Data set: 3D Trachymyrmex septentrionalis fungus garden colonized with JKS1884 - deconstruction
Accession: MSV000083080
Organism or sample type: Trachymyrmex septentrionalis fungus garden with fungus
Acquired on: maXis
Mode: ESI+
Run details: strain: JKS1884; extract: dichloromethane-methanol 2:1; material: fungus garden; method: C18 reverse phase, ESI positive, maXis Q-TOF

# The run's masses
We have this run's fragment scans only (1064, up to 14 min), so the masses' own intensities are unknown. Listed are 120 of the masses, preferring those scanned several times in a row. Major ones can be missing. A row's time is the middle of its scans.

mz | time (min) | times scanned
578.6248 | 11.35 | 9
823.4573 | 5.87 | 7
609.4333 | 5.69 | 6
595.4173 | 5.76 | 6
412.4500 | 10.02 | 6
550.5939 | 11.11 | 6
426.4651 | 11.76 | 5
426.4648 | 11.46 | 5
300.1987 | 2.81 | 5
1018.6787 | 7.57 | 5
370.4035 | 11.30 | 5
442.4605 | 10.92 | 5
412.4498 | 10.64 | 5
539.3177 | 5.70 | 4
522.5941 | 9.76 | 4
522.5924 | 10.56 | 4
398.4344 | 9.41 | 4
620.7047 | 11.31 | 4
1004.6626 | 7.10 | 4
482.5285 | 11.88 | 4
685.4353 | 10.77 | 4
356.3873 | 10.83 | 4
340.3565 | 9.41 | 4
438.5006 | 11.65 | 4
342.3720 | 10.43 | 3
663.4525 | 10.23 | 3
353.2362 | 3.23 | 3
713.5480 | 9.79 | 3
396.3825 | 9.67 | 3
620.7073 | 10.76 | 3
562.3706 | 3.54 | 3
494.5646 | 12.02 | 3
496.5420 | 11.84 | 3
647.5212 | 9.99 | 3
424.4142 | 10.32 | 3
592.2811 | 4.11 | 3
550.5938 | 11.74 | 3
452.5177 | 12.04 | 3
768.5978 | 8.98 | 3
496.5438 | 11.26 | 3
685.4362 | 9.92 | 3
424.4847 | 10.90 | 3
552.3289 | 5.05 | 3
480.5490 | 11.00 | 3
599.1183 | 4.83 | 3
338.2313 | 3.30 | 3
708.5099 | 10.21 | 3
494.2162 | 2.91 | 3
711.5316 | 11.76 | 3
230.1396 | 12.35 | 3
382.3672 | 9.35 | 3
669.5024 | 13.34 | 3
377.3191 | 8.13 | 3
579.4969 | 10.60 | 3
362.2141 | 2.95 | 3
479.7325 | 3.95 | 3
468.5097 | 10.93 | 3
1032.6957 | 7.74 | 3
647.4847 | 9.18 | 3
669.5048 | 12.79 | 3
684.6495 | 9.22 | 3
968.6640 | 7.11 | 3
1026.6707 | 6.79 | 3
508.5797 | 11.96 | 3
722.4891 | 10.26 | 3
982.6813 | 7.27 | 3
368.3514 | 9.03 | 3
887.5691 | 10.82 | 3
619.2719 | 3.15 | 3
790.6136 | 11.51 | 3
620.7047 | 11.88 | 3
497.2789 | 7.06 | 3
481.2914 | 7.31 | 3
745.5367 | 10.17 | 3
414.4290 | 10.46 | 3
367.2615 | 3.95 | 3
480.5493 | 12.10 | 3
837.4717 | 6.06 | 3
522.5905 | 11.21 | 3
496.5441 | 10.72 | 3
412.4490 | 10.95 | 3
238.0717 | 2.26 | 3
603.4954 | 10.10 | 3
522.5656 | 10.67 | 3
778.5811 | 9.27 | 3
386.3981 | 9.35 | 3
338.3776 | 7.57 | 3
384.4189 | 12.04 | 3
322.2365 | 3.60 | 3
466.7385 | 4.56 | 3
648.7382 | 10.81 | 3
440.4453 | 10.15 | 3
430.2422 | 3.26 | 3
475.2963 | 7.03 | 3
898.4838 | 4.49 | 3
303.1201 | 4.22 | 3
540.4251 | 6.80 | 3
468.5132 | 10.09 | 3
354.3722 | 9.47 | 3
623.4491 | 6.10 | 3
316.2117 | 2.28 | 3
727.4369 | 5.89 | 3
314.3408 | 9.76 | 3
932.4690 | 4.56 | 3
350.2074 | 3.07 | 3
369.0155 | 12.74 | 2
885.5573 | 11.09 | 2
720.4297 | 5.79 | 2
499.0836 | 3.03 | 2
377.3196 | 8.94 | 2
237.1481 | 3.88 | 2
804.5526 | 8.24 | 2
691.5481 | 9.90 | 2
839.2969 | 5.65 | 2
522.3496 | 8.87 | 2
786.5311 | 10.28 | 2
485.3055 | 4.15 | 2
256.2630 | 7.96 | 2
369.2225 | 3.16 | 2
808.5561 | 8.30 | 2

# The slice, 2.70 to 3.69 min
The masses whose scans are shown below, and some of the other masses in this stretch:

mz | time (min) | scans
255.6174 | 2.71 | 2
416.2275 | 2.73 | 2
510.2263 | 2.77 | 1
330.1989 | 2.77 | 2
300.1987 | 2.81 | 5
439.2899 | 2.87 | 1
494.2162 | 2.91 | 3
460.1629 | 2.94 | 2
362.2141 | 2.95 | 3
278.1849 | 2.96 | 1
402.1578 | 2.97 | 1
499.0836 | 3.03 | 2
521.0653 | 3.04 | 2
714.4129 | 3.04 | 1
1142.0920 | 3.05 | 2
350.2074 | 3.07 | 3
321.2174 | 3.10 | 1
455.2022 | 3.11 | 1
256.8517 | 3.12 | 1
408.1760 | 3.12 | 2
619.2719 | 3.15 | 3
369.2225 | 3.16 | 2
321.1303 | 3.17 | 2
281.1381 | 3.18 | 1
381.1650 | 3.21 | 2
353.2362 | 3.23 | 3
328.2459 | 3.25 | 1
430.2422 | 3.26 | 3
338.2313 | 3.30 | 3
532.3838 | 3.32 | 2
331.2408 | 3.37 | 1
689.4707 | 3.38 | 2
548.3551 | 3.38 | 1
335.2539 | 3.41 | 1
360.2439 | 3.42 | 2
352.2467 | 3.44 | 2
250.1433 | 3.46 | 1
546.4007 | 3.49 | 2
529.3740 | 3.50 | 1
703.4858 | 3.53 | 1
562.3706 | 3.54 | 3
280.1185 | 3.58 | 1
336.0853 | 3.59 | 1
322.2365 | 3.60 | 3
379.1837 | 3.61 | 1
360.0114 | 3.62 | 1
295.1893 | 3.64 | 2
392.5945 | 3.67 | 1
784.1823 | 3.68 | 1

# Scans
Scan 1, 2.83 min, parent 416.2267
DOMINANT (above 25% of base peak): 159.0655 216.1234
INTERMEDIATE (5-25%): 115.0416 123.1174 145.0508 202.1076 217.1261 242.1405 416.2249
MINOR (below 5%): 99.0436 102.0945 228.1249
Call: Ion C20H34NO8+, likely [M+H]+ of C20H33NO8; structure open.
Candidates for C20H33NO8 [M+H]+, with the chance of each: COC(=O)CCC(=O)OCCN1C(C)(C)CC(OC(=O)CCC(=O)O)CC1(C)C (in silico): 17%; not listed: 83%
Peaks: 123.1174 C9H15+; 145.0508 C6H9O4+; 159.0655 C7H11O4+; 202.1076 C9H16NO4+; 216.1234 C10H18NO4+; 416.2249 precursor

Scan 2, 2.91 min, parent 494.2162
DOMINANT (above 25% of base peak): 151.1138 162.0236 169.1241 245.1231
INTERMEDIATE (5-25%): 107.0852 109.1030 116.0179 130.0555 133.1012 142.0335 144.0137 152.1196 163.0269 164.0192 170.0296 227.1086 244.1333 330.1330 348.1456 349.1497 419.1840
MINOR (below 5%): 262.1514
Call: Ion C20H36N3O9S+, likely [M+H]+ of C20H35N3O9S; structure open.

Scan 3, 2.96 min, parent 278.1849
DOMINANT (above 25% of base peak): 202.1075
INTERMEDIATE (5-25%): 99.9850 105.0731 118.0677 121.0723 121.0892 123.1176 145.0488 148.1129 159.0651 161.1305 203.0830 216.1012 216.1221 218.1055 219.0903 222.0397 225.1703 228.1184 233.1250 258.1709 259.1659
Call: Fragments with one fitting formula: 123.1176 C9H15+.

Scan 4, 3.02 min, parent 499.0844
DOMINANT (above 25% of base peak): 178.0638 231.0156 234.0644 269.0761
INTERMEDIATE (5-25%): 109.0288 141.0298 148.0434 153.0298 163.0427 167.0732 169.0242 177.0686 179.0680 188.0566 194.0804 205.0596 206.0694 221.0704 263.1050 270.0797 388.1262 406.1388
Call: Likely calcium adduct ion: CaC16H24N2O12Na+.

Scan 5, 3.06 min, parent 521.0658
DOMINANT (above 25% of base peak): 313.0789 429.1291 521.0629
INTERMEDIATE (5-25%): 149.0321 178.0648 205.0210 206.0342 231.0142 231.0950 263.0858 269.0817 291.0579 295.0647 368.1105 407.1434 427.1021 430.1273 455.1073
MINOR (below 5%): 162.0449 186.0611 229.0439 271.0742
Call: Formula candidates: C20H22N2NaO9S2+ 0.11.

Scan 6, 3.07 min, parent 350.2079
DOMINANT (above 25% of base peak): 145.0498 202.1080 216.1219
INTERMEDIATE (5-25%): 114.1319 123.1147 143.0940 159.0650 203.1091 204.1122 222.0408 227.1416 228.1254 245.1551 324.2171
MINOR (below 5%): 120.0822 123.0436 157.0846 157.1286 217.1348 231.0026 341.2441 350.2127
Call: Tentative composition C18H28N3O4+. A better scan would help confirm this.
Peaks: 145.0498 C6H9O4+; 159.0650 C7H11O4+ (loss of C11H17N3); 202.1080 C9H16NO4+ (loss of C9H12N2); 217.1348 C13H17N2O+ (loss of C5H11NO3); 245.1551 C16H21O2+ (loss of C2H7N3O2)

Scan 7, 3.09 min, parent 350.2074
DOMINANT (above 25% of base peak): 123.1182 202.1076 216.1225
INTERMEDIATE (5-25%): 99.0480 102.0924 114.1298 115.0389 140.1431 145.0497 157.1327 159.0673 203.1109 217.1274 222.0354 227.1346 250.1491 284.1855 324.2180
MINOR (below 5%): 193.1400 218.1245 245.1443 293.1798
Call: Tentative composition C18H28N3O4+. A better scan would help confirm this.
Peaks: 102.0924 C5H12NO+; 115.0389 C5H7O3+; 140.1431 C9H18N+; 145.0497 C6H9O4+; 159.0673 C10H9NO+•; 202.1076 C9H16NO4+ (loss of C9H12N2); 216.1225 C10H18NO4+ (loss of C8H10N2); 284.1855 C15H26NO4+ (loss of C3H2N2)

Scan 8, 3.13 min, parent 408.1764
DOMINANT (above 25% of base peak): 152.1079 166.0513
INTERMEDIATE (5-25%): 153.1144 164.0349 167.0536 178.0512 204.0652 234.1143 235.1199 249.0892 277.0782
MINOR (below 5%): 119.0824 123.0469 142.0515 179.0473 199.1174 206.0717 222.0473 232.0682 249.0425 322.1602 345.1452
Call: Tentative composition C19H26N3O7+.

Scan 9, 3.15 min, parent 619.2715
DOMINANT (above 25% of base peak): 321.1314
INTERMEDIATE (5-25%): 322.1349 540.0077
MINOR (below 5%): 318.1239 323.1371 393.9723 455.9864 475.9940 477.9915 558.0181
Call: Ion formula C30H44NaO12+; adduct and structure open.
Peaks: 321.1314 C15H22NaO6+

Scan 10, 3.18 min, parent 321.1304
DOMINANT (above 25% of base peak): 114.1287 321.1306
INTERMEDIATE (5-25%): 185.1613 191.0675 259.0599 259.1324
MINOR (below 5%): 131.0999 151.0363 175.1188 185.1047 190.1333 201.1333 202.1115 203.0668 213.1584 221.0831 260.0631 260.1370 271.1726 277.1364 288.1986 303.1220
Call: Tentative composition C15H22NaO6+. A better scan would help confirm this.

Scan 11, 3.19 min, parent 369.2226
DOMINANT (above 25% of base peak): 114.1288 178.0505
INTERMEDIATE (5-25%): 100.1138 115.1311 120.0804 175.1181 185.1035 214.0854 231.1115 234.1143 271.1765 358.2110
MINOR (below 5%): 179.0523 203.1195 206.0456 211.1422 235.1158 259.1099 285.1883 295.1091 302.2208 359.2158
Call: Fragments with one fitting formula: 120.0804 C8H10N+, 114.1288 C7H16N+.

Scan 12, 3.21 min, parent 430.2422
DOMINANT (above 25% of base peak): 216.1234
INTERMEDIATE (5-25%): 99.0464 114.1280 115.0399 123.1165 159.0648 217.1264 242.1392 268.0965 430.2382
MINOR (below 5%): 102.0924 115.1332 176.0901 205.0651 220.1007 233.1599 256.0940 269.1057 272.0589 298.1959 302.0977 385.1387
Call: [M+H]+ of C21H35NO8, probably COC(=O)CCC(=O)OCCN1C(C)(C)CC(OC(=O)CCC(=O)OC)CC1(C)C.
Candidates for C21H35NO8 [M+H]+, with the chance of each: COC(=O)CCC(=O)OCCN1C(C)(C)CC(OC(=O)CCC(=O)OC)CC1(C)C: 74%; not listed: 26%
Peaks: 114.1280 C7H16N+; 115.0399 C5H7O3+; 123.1165 C9H15+; 159.0648 C7H11O4+; 216.1234 C10H18NO4+; 242.1392 C12H20NO4+ (loss of C9H16O4)

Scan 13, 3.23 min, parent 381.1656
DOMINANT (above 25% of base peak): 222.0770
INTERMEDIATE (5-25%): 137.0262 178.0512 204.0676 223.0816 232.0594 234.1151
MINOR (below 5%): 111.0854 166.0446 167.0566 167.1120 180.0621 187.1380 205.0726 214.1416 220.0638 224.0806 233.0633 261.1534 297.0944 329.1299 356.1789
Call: Ion C18H25N2O7+, likely [M+H]+ of C18H24N2O7; structure open. Class: Carboxylic acids and derivatives.
Peaks: 204.0676 C14H8N2+•; 222.0770 C11H12NO4+ (loss of C7H13NO3); 234.1151 C16H14N2+•

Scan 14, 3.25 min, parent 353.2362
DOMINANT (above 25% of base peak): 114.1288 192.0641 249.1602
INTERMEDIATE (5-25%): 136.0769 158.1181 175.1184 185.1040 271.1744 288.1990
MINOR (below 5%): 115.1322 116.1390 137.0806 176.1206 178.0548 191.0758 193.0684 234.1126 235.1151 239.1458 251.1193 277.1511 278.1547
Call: Fragments with one fitting formula: 114.1288 C7H16N+.

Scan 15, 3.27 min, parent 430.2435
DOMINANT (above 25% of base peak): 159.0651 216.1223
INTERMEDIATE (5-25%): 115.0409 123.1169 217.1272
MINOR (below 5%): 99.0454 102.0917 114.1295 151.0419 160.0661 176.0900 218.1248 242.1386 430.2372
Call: [M+H]+ of C21H35NO8, probably COC(=O)CCC(=O)OCCN1C(C)(C)CC(OC(=O)CCC(=O)OC)CC1(C)C. Class: Carboxylic acids and derivatives.
Candidates for C21H35NO8 [M+H]+, with the chance of each: COC(=O)CCC(=O)OCCN1C(C)(C)CC(OC(=O)CCC(=O)OC)CC1(C)C: 77%; not listed: 23%
Peaks: 123.1169 C9H15+; 159.0651 C7H11O4+; 216.1223 C10H18NO4+; 242.1386 C12H20NO4+ (loss of C9H16O4)

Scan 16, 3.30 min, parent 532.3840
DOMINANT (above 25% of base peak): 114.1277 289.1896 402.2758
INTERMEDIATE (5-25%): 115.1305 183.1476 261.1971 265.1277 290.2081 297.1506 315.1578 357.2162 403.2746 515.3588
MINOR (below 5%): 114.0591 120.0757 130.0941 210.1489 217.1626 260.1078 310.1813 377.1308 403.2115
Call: Precursor loses NH3 to 515.3588. Fragments with one fitting formula: 114.1277 C7H16N+.

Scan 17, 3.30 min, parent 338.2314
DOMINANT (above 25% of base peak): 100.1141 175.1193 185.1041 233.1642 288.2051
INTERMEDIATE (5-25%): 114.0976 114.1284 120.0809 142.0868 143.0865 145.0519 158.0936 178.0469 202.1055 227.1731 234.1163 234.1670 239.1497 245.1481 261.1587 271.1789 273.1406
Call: Fragments with one fitting formula: 142.0868 C7H12NO2+, 120.0809 C8H10N+, 114.1284 C7H16N+. Commonly read as 120.0809 (phenylalanine immonium), though other structures fit.

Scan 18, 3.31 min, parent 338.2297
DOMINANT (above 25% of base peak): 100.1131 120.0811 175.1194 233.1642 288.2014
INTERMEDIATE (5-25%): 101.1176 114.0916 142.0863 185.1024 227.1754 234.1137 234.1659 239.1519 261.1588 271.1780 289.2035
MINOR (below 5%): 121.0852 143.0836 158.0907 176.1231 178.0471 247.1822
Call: Fragments with one fitting formula: 120.0811 C8H10N+, 100.1131 C6H14N+. Commonly read as 120.0811 (phenylalanine immonium), though other structures fit.

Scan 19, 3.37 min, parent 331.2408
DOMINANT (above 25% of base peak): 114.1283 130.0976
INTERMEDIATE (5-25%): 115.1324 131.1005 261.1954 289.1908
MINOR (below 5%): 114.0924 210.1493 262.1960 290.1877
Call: Fragments with one fitting formula: 130.0976 C5H12N3O+, 114.1283 C7H16N+.

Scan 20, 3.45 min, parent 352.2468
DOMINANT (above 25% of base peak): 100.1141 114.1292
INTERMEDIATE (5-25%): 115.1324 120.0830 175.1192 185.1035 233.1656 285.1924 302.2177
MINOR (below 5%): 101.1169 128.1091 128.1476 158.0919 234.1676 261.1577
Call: Tentative composition C20H34NO4+. A better scan would help confirm this.

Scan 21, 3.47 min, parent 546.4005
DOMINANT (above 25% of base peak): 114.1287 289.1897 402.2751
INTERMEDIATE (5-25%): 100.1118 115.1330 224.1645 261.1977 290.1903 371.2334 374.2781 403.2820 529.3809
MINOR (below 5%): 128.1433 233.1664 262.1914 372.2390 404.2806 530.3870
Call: Fragments with one fitting formula: 114.1287 C7H16N+, 100.1118 C6H14N+.

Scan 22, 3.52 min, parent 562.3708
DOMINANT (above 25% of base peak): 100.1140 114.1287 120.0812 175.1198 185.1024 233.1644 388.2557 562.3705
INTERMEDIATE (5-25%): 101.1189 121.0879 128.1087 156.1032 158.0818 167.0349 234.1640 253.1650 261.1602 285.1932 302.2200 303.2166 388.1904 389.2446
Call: Tentative composition C28H48N7O5+.
Peaks: 114.1287 C7H16N+; 120.0812 C8H10N+; 121.0879 C8H11N+•; 156.1032 C8H14NO2+; 158.0818 C7H12NO3+; 175.1198 C6H15N4O2+; 233.1644 C14H21N2O+; 261.1602 C15H21N2O2+; 285.1932 C13H25N4O3+; 302.2200 C13H28N5O3+; 303.2166 C16H31O5+; 388.2557 C17H34N5O5+ (loss of C11H14N2); 389.2446 C22H33N2O4+ (loss of C6H15N5O); 562.3705 precursor

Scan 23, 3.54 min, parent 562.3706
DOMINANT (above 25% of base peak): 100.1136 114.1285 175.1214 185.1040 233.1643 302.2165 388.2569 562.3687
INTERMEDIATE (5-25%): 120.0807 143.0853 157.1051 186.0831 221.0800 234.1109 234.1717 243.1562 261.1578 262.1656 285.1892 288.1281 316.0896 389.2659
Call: Tentative composition C28H48N7O5+.
Peaks: 114.1285 C7H16N+; 120.0807 C8H10N+; 143.0853 C11H11+; 185.1040 C7H13N4O2+; 233.1643 C14H21N2O+; 234.1109 C9H12N7O+; 243.1562 C9H19N6O2+; 285.1892 C8H25N6O5+; 388.2569 C17H34N5O5+ (loss of C11H14N2); 389.2659 C20H33N6O2+ (loss of C8H15NO3); 562.3687 precursor

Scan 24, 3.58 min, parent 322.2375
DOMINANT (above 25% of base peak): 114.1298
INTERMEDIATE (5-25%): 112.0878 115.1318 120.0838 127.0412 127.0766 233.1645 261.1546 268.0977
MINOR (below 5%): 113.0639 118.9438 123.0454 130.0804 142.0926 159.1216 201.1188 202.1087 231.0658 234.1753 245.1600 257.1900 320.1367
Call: Tentative composition C19H32NO3+. Some main peaks are unassigned, so the spectrum may be mixed.

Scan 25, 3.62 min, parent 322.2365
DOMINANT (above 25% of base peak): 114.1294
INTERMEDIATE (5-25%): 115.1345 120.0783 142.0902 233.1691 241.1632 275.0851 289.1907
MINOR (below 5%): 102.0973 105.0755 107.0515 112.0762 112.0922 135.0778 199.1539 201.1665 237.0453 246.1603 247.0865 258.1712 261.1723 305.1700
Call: Tentative composition C19H32NO3+. Some main peaks are unassigned, so the spectrum may be mixed.

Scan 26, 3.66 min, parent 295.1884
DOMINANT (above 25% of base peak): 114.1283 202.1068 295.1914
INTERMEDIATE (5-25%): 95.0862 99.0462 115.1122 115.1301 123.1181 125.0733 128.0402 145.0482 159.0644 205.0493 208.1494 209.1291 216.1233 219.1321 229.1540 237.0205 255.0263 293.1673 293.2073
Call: Fragments with one fitting formula: 115.1122 C7H15O+, 114.1283 C7H16N+, 95.0862 C7H11+.

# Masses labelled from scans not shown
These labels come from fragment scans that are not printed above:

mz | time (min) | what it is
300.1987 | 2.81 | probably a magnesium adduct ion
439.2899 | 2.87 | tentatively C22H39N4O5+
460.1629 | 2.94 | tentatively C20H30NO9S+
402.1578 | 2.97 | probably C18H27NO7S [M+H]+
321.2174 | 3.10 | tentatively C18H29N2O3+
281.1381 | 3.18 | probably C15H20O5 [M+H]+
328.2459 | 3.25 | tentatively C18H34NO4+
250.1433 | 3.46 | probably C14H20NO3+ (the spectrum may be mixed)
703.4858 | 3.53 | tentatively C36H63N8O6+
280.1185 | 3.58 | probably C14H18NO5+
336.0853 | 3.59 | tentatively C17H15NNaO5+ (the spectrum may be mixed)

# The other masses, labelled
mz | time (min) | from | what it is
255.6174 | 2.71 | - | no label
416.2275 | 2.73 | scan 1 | probably C20H33NO8 [M+H]+
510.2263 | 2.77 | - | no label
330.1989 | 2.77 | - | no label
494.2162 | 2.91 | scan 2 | probably C20H35N3O9S [M+H]+
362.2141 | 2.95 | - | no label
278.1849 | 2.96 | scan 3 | no label
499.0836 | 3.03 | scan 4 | probably a calcium adduct ion
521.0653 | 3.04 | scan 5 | no label
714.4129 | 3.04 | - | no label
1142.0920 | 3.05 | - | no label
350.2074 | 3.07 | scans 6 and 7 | tentatively C18H28N3O4+
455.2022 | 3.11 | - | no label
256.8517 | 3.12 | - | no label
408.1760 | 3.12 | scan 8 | tentatively C19H26N3O7+
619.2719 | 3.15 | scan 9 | C30H44NaO12+
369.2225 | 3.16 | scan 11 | no label
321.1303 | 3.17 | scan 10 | tentatively C15H22NaO6+
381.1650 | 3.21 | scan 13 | probably C18H24N2O7 [M+H]+
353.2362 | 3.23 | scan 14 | no label
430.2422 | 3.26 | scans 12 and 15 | likely COC(=O)CCC(=O)OCCN1C(C)(C)CC(OC(=O)CCC(=O)OC)CC1(C)C, C21H35NO8 [M+H]+, usually a lab contaminant
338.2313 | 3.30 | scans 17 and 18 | no label
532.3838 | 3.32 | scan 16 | no label
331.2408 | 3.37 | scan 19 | no label
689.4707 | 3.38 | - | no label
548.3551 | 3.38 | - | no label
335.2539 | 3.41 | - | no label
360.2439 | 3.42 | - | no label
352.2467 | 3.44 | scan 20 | tentatively C20H34NO4+
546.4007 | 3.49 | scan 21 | no label
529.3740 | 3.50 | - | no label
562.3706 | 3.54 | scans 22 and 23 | tentatively C28H48N7O5+
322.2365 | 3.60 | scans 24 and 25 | tentatively C19H32NO3+ (the spectrum may be mixed)
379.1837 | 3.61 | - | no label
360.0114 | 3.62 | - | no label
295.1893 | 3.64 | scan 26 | no label
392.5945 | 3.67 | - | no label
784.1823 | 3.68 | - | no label